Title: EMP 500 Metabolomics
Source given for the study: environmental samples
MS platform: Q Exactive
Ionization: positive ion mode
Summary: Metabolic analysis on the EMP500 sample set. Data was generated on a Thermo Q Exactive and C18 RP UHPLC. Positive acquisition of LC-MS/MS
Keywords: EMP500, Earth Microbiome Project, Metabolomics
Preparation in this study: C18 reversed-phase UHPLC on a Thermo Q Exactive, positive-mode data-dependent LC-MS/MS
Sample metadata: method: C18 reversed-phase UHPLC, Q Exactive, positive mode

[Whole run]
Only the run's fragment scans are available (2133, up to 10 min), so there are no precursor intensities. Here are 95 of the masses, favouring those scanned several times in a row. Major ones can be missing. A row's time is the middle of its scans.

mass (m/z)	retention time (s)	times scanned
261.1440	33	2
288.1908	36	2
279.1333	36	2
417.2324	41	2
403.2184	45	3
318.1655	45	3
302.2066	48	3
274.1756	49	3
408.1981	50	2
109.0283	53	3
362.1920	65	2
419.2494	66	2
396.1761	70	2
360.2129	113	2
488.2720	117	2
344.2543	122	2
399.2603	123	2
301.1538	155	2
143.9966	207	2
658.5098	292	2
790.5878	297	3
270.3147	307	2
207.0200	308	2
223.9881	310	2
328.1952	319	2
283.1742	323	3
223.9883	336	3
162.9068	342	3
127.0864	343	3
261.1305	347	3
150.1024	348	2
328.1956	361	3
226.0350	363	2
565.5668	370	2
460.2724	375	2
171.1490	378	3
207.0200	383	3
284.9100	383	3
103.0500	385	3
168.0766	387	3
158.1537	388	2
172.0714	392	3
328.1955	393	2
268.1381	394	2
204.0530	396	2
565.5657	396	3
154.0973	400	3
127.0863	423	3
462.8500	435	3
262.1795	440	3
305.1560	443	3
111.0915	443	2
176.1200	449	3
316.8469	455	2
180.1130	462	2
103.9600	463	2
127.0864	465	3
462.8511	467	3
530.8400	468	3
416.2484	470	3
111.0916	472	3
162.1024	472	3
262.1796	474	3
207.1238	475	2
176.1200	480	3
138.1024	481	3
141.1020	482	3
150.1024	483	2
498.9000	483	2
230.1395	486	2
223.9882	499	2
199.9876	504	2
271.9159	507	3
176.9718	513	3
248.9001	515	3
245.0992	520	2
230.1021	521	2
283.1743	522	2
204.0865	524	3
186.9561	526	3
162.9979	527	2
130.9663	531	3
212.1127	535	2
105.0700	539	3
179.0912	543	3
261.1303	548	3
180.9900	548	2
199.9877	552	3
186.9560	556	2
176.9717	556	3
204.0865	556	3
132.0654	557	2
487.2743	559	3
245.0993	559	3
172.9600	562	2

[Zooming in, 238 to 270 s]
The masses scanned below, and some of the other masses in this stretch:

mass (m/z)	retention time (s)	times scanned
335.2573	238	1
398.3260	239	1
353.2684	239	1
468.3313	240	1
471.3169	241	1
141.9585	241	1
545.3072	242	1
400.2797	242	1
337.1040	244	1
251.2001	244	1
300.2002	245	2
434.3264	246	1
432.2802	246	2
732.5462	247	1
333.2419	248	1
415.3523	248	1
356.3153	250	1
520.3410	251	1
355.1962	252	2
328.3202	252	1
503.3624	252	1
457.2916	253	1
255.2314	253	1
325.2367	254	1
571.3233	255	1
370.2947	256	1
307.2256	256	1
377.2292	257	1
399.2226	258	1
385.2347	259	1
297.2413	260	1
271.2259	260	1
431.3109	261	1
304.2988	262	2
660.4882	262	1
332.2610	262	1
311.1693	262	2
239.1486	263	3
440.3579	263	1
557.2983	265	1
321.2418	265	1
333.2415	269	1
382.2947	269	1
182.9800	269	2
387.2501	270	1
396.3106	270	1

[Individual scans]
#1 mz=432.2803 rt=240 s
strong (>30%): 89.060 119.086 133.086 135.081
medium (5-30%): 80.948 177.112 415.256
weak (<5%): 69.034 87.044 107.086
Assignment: [M+NH4]+ of C18H38O10: Nonaethylene glycol, OCCOCCOCCOCCOCCOCCOCCOCCOCCO. (p = 0.91).
Peaks: 87.044: C4H7O2+; 89.060: C4H9O2+ (*CCOCCO); 119.086: C9H11+; 133.086: C6H13O3+ (*CCOCCOCCO); 135.081: C9H11O+; 177.112: C8H17O4+ (*CCOCCOCCOCCO); 415.256: C18H39O10+ loss of NH3
Possible structures for C18H38O10 [M+NH4]+ (probability): Nonaethylene glycol, OCCOCCOCCOCCOCCOCCOCCOCCOCCO 0.91; none of these 0.09

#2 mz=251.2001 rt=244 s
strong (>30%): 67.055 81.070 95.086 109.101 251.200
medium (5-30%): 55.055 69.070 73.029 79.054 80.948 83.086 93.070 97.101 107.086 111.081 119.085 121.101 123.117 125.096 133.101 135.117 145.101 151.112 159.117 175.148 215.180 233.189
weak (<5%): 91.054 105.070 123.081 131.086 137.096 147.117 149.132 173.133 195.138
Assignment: Composition C16H27O2+; not identified further. (p = 1.00). Likely class: Fatty Acyls.
Peaks: 55.055: C4H7+ loss of C12H20O2; 67.055: C5H7+ loss of C11H20O2; 69.070: C5H9+ loss of C11H18O2; 73.029: C3H5O2+ loss of C13H22; 79.054: C6H7+ loss of C10H20O2; 81.070: C6H9+ loss of C10H18O2; 83.086: C6H11+ loss of C10H16O2; 91.054: C7H7+ loss of C9H20O2; 93.070: C7H9+ loss of C9H18O2; 95.086: C7H11+ loss of C9H16O2; 97.101: C7H13+ loss of C9H14O2; 105.070: C8H9+ loss of C8H18O2; 107.086: C8H11+ loss of C8H16O2; 109.101: C8H13+ loss of C8H14O2; 111.081: C7H11O+ loss of C9H16O; 119.085: C9H11+ loss of C7H16O2; 121.101: C9H13+ loss of C7H14O2; 123.081: C8H11O+ loss of C8H16O; 123.117: C9H15+ loss of C7H12O2; 125.096: C8H13O+ loss of C8H14O; 131.086: C10H11+; 133.101: C10H13+ loss of C6H14O2; 135.117: C10H15+ loss of C6H12O2; 137.096: C9H13O+ loss of C7H14O; 147.117: C11H15+ loss of C5H12O2; 149.132: C11H17+ loss of C5H10O2; 151.112: C10H15O+ loss of C6H12O; 173.133: C13H17+; 175.148: C13H19+ loss of C3H8O2; 195.138: C12H19O2+ loss of C4H8; 215.180: C16H23+ loss of 2 H2O; 233.189: C16H25O+ loss of H2O; 251.200: C16H27O2+ (precursor)

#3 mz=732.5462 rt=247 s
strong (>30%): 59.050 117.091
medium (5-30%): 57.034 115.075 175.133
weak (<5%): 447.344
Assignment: [M+NH4]+ of C36H74O13: PPG (12), CC(O)COC(C)COC(C)COC(C)COC(C)COC(C)COC(C)COC(C)COC(C)COC(C)COC(C)COC(C)CO. (p = 0.94). Likely class: Organooxygen compounds.
Peaks: 57.034: C3H5O+; 59.050: C3H7O+; 115.075: C6H11O2+; 117.091: C6H13O2+; 175.133: C9H19O3+
Possible structures for C36H74O13 [M+NH4]+ (probability): PPG (12), CC(O)COC(C)COC(C)COC(C)COC(C)COC(C)COC(C)COC(C)COC(C)COC(C)COC(C)COC(C)CO 0.94; none of these 0.06

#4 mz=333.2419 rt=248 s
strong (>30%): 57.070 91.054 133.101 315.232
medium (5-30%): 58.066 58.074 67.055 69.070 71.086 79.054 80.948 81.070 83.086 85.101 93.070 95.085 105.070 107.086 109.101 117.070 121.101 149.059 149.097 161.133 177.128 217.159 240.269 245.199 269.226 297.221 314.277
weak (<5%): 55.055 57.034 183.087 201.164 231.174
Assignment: Composition C21H33O3+; not identified further. (p = 1.00).
Peaks: 55.055: C4H7+; 57.034: C3H5O+; 57.070: C4H9+; 67.055: C5H7+; 69.070: C5H9+; 71.086: C5H11+; 79.054: C6H7+; 81.070: C6H9+; 83.086: C6H11+; 85.101: C6H13+; 91.054: C7H7+; 93.070: C7H9+; 95.085: C7H11+; 105.070: C8H9+; 107.086: C8H11+; 109.101: C8H13+; 117.070: C9H9+; 121.101: C9H13+; 133.101: C10H13+; 149.059: C9H9O2+ loss of C12H24O; 149.097: C10H13O+ loss of C11H20O2; 161.133: C12H17+ loss of C9H16O3; 177.128: C12H17O+ loss of C9H16O2; 201.164: C15H21+ loss of C6H12O3; 217.159: C15H21O+ loss of C6H12O2; 231.174: C16H23O+ loss of C5H10O2; 269.226: C20H29+ loss of CH2O2 + H2O; 297.221: C21H29O+ loss of 2 H2O; 315.232: C21H31O2+ loss of H2O

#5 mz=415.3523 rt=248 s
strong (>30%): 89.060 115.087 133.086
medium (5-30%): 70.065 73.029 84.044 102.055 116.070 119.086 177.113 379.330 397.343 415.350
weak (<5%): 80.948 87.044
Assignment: Low-mass fragments fit 133.086 C6H13O3+, 119.086 C9H11+, 116.070 C5H10NO2+, 115.087 C5H11N2O+, 102.055 C4H8NO2+, 89.060 C4H9O2+, 84.044 C4H6NO+, 73.029 C3H5O2+, 70.065 C4H8N+. Often a marker: 133.086 (polyethylene glycol unit), 89.060 (polyethylene glycol unit), 70.065 (proline immonium); isomers are possible.

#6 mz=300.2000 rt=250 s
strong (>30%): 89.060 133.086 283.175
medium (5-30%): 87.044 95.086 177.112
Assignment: [M+NH4]+ of C12H26O7: Hexaethylene glycol, OCCOCCOCCOCCOCCOCCO. (p = 0.94).
Peaks: 87.044: C4H7O2+; 89.060: C4H9O2+ (*CCOCCO); 95.086: C7H11+; 133.086: C6H13O3+ (*CCOCCOCCO); 283.175: C12H27O7+ loss of NH3
Possible structures for C12H26O7 [M+NH4]+ (probability): Hexaethylene glycol, OCCOCCOCCOCCOCCOCCO 0.94; none of these 0.06

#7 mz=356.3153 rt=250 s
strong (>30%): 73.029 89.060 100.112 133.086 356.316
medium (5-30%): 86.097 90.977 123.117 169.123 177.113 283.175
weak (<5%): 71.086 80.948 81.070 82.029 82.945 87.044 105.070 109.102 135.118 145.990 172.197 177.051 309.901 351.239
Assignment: Likely formula C21H41NO3 ([M+H]+, ion C21H42NO3+). (p = 0.74).
Peaks: 73.029: C3H5O2+; 81.070: C6H9+; 86.097: C5H12N+; 87.044: C4H7O2+; 100.112: C6H14N+; 123.117: C9H15+; 169.123: C10H17O2+ loss of C11H25NO; 356.316: C21H42NO3+ (precursor)

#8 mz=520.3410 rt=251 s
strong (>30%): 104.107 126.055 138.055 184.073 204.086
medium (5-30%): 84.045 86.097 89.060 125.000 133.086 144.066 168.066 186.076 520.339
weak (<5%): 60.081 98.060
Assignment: LPC 18:2, C26H50NO7P, [M+H]+; lysophosphatidylcholine by its class-specific fragments.
Peaks: 84.045: C4H6NO+; 86.097: C5H12N+; 104.107: C5H14NO+; 125.000: C2H6O4P+; 126.055: C6H8NO2+; 138.055: C7H8NO2+; 144.066: C6H10NO3+; 168.066: C8H10NO3+; 184.073: C5H15NO4P+; 520.339: C26H51NO7P+ (precursor)

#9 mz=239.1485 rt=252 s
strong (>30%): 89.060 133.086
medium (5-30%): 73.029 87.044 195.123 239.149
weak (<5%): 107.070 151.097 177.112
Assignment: Composition C10H23O6+; not identified further. (p = 1.00).
Peaks: 73.029: C3H5O2+; 87.044: C4H7O2+; 89.060: C4H9O2+ loss of C6H14O4; 133.086: C6H13O3+ loss of C4H10O3; 195.123: C8H19O5+ loss of C2H4O; 239.149: C10H23O6+ (precursor)

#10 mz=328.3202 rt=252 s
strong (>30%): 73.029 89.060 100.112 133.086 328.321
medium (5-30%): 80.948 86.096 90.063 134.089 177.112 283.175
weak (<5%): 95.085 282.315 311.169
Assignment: Composition C20H42NO2+; not identified further. (p = 0.97).
Peaks: 73.029: C3H5O2+; 86.096: C5H12N+; 100.112: C6H14N+; 328.321: C20H42NO2+ (precursor)
Possible structures for C20H38O2 [M+NH4]+ (probability): oleyl acetate, CCCCCCCCC=CCCCCCCCCOC(C)=O 0.10; Vaccenyl acetate, CCCCCCC=CCCCCCCCCCCOC(C)=O 0.05; none of these 0.85

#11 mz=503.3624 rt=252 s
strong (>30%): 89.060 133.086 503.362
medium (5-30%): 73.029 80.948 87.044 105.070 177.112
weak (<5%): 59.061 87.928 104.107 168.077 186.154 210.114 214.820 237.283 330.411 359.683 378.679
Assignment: Low-mass fragments fit 133.086 C6H13O3+, 105.070 C8H9+, 104.107 C5H14NO+, 89.060 C4H9O2+, 87.044 C4H7O2+, 73.029 C3H5O2+, 59.061 C2H7N2+. Often a marker: 133.086 (polyethylene glycol unit), 89.060 (polyethylene glycol unit); isomers are possible.

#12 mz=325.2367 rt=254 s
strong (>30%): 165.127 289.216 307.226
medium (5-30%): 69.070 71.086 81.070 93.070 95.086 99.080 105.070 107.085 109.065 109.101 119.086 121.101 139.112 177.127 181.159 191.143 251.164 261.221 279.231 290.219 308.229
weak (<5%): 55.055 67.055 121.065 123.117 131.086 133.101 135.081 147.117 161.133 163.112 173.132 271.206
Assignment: Likely formula C19H32O4 ([M+H]+, ion C19H33O4+). (p = 0.95).
Peaks: 55.055: C4H7+; 67.055: C5H7+; 69.070: C5H9+; 71.086: C5H11+; 81.070: C6H9+; 93.070: C7H9+; 95.086: C7H11+; 99.080: C6H11O+; 105.070: C8H9+; 107.085: C8H11+; 109.065: C7H9O+; 109.101: C8H13+; 119.086: C9H11+; 121.065: C8H9O+; 121.101: C9H13+; 123.117: C9H15+; 131.086: C10H11+; 135.081: C9H11O+ loss of C10H22O3; 139.112: C9H15O+ loss of C10H18O3; 147.117: C11H15+ loss of C8H18O4; 161.133: C12H17+ loss of C7H16O4; 163.112: C11H15O+ loss of C8H18O3; 165.127: C11H17O+ loss of C8H16O3; 173.132: C13H17+; 177.127: C12H17O+ loss of C7H16O3; 181.159: C12H21O+ loss of C7H12O3; 191.143: C13H19O+ loss of C6H14O3; 251.164: C15H23O3+ loss of C4H10O; 261.221: C18H29O+ loss of CH2O2 + H2O; 271.206: C19H27O+ loss of 3 H2O; 279.231: C18H31O2+ loss of CH2O2; 289.216: C19H29O2+ loss of 2 H2O; 307.226: C19H31O3+ loss of H2O

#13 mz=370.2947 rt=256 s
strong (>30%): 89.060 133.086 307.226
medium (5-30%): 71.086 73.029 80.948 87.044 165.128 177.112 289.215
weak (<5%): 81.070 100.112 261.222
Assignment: Likely formula C21H36O4 ([M+NH4]+, ion C21H40NO4+). (p = 0.97).
Peaks: 71.086: C5H11+; 73.029: C3H5O2+; 87.044: C4H7O2+; 165.128: C11H17O+; 289.215: C19H29O2+; 307.226: C19H31O3+

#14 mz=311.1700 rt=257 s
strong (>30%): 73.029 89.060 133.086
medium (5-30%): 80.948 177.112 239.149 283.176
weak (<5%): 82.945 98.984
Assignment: Likely formula C13H26O8 ([M+H]+, ion C13H27O8+). (p = 0.97).
Peaks: 73.029: C3H5O2+; 89.060: C4H9O2+; 133.086: C6H13O3+ loss of C7H14O5; 177.112: C8H17O4+ loss of C5H10O4; 239.149: C10H23O6+ loss of C3H4O2; 283.176: C12H27O7+ loss of CO
Possible structures for C13H26O8 [M+H]+ (probability): O=COCCOCCOCCOCCOCCOCCO 0.58; O=C(O)CCOCCOCCOCCOCCOCCO 0.03; none of these 0.39

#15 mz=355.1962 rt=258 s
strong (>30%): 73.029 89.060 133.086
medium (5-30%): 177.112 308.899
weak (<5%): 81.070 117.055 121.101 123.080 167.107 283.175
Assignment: Likely formula C15H30O9 ([M+H]+, ion C15H31O9+). (p = 0.97).
Peaks: 73.029: C3H5O2+; 81.070: C6H9+; 89.060: C4H9O2+; 133.086: C6H13O3+; 177.112: C8H17O4+ loss of C7H14O5
Possible structures for C15H30O9 [M+H]+ (probability): O=COCCOCCOCCOCCOCCOCCOCCO (in silico) 0.22; none of these 0.78

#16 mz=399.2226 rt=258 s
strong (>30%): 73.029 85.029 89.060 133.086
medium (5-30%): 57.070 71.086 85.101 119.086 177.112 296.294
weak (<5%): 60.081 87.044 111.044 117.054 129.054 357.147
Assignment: Likely formula C17H34O10 ([M+H]+, ion C17H35O10+). (p = 0.90).
Peaks: 57.070: C4H9+; 71.086: C5H11+; 73.029: C3H5O2+; 85.029: C4H5O2+; 85.101: C6H13+; 87.044: C4H7O2+; 89.060: C4H9O2+; 111.044: C6H7O2+; 119.086: C9H11+; 133.086: C6H13O3+; 177.112: C8H17O4+
Possible structures for C17H34O10 [M+H]+ (probability): O=COCCOCCOCCOCCOCCOCCOCCOCCO (in silico) 0.17; O=C(O)CCOCCOCCOCCOCCOCCOCCOCCO 0.15; none of these 0.68

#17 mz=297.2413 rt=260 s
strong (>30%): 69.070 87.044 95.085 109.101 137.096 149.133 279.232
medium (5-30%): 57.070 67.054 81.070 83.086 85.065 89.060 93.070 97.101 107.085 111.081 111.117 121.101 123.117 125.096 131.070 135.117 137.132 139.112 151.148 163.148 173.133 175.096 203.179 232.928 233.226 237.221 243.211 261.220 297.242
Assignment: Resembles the [M+H-H2O]+ spectrum of FA 18:1 (m/z 265.2526); the precursor differs by +O2. That gives C18H33O3+. The link is tentative.
Peaks: 57.070: C4H9+; 67.054: C5H7+; 69.070: C5H9+; 81.070: C6H9+; 83.086: C6H11+; 85.065: C5H9O+; 87.044: C4H7O2+; 93.070: C7H9+; 95.085: C7H11+; 97.101: C7H13+; 107.085: C8H11+ loss of C10H22O3; 109.101: C8H13+ loss of C10H20O3; 111.081: C7H11O+ loss of C11H22O2; 111.117: C8H15+ loss of C10H18O3; 121.101: C9H13+ loss of C9H20O3; 123.117: C9H15+ loss of C9H18O3; 125.096: C8H13O+ loss of C10H20O2; 131.070: C6H11O3+ loss of C12H22; 135.117: C10H15+ loss of C8H18O3; 137.132: C10H17+ loss of C8H16O3; 139.112: C9H15O+ loss of C9H18O2; 149.133: C11H17+ loss of C7H16O3; 151.148: C11H19+ loss of C7H14O3; 163.148: C12H19+ loss of C6H14O3; 279.232: C18H31O2+ loss of H2O; 297.242: C18H33O3+ (precursor)

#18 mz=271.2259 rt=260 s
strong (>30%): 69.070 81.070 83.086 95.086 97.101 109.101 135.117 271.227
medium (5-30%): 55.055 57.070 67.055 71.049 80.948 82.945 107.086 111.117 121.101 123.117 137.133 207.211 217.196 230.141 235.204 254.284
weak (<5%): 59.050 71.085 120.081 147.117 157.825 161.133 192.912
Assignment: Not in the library, but it fragments like 8-hydroxy-8-(3-octyloxiran-2-yl)octanoic acid (CCCCCCCCC1OC1C(O)CCCCCCC(=O)O) offset by -44.0262 = -C2H4O. Ion C16H31O3+, neutral C16H30O3. The formula is firmer than the structure.
Peaks: 55.055: C4H7+; 57.070: C4H9+; 67.055: C5H7+; 69.070: C5H9+; 71.085: C5H11+; 81.070: C6H9+ loss of C10H22O3; 83.086: C6H11+ loss of C10H20O3; 95.086: C7H11+ loss of C9H20O3; 97.101: C7H13+ loss of C9H18O3; 107.086: C8H11+; 109.101: C8H13+ loss of C8H18O3; 111.117: C8H15+ loss of C8H16O3; 121.101: C9H13+; 123.117: C9H15+ loss of C7H16O3; 135.117: C10H15+; 137.133: C10H17+ loss of C6H14O3; 217.196: C16H25+ loss of 3 H2O; 235.204: C16H27O+ loss of 2 H2O; 271.227: C16H31O3+ (precursor)

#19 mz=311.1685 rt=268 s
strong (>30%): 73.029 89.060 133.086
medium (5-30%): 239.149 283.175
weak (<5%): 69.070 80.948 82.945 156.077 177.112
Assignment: Likely formula C13H26O8 ([M+H]+, ion C13H27O8+). (p = 0.97). Likely class: Carboxylic acids and derivatives.
Peaks: 73.029: C3H5O2+; 89.060: C4H9O2+; 133.086: C6H13O3+ loss of C7H14O5; 177.112: C8H17O4+ loss of C5H10O4; 239.149: C10H23O6+ loss of C3H4O2; 283.175: C12H27O7+ loss of CO
Possible structures for C13H26O8 [M+H]+ (probability): O=COCCOCCOCCOCCOCCOCCO 0.58; O=C(O)CCOCCOCCOCCOCCOCCO 0.03; none of these 0.39

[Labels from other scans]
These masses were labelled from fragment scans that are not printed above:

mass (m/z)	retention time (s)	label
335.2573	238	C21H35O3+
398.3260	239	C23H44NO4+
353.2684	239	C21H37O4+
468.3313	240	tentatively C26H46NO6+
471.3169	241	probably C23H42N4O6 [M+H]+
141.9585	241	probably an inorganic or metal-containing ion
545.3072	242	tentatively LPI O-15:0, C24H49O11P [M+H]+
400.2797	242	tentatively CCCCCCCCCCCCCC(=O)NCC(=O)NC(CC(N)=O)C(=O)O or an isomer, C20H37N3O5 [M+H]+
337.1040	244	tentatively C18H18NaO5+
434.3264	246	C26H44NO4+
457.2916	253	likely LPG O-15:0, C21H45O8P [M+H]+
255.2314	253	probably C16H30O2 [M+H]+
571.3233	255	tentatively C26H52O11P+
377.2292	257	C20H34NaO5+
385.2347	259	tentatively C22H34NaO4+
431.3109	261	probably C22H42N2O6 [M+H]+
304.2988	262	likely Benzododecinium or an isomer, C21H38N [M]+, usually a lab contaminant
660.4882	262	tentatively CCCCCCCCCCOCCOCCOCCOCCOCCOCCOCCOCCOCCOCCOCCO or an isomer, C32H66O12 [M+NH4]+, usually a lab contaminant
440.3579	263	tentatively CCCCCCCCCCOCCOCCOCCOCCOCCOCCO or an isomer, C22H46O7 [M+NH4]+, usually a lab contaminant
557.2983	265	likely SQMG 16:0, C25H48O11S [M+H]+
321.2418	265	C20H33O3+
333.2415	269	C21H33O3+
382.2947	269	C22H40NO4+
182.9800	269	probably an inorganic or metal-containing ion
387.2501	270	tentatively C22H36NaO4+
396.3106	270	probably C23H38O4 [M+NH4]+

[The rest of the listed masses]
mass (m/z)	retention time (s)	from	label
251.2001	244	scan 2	C16H27O2+
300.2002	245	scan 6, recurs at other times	Hexaethylene glycol, C12H26O7 [M+NH4]+, usually a lab contaminant (perhaps background, or a peak's tail)
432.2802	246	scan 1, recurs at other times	Nonaethylene glycol, C18H38O10 [M+NH4]+, usually a lab contaminant (perhaps background, or a peak's tail)
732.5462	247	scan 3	PPG (12), C36H74O13 [M+NH4]+, usually a lab contaminant
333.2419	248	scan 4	C21H33O3+
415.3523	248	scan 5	unknown
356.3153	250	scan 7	probably C21H41NO3 [M+H]+
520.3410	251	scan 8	LPC 18:2, C26H50NO7P [M+H]+
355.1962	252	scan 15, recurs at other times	probably C15H30O9 [M+H]+ (perhaps background, or a peak's tail)
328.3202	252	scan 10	C20H42NO2+
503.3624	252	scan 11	unknown
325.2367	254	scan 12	probably C19H32O4 [M+H]+
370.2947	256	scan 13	probably C21H36O4 [M+NH4]+
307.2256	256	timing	probably [M+H-H2O]+ of the molecule that gives 325.2367 (C19H32O4)
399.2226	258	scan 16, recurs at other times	probably C17H34O10 [M+H]+ (perhaps background, or a peak's tail)
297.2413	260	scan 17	C18H33O3+
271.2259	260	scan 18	C16H31O3+
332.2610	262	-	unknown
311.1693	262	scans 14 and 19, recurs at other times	probably C13H26O8 [M+H]+ (perhaps background, or a peak's tail)
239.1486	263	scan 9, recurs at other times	C10H23O6+ (perhaps background, or a peak's tail)

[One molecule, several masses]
- At 254 s, 2 masses probably come from one molecule, C19H32O4: 325.2367 [M+H]+ and 307.2256 [M+H-H2O]+.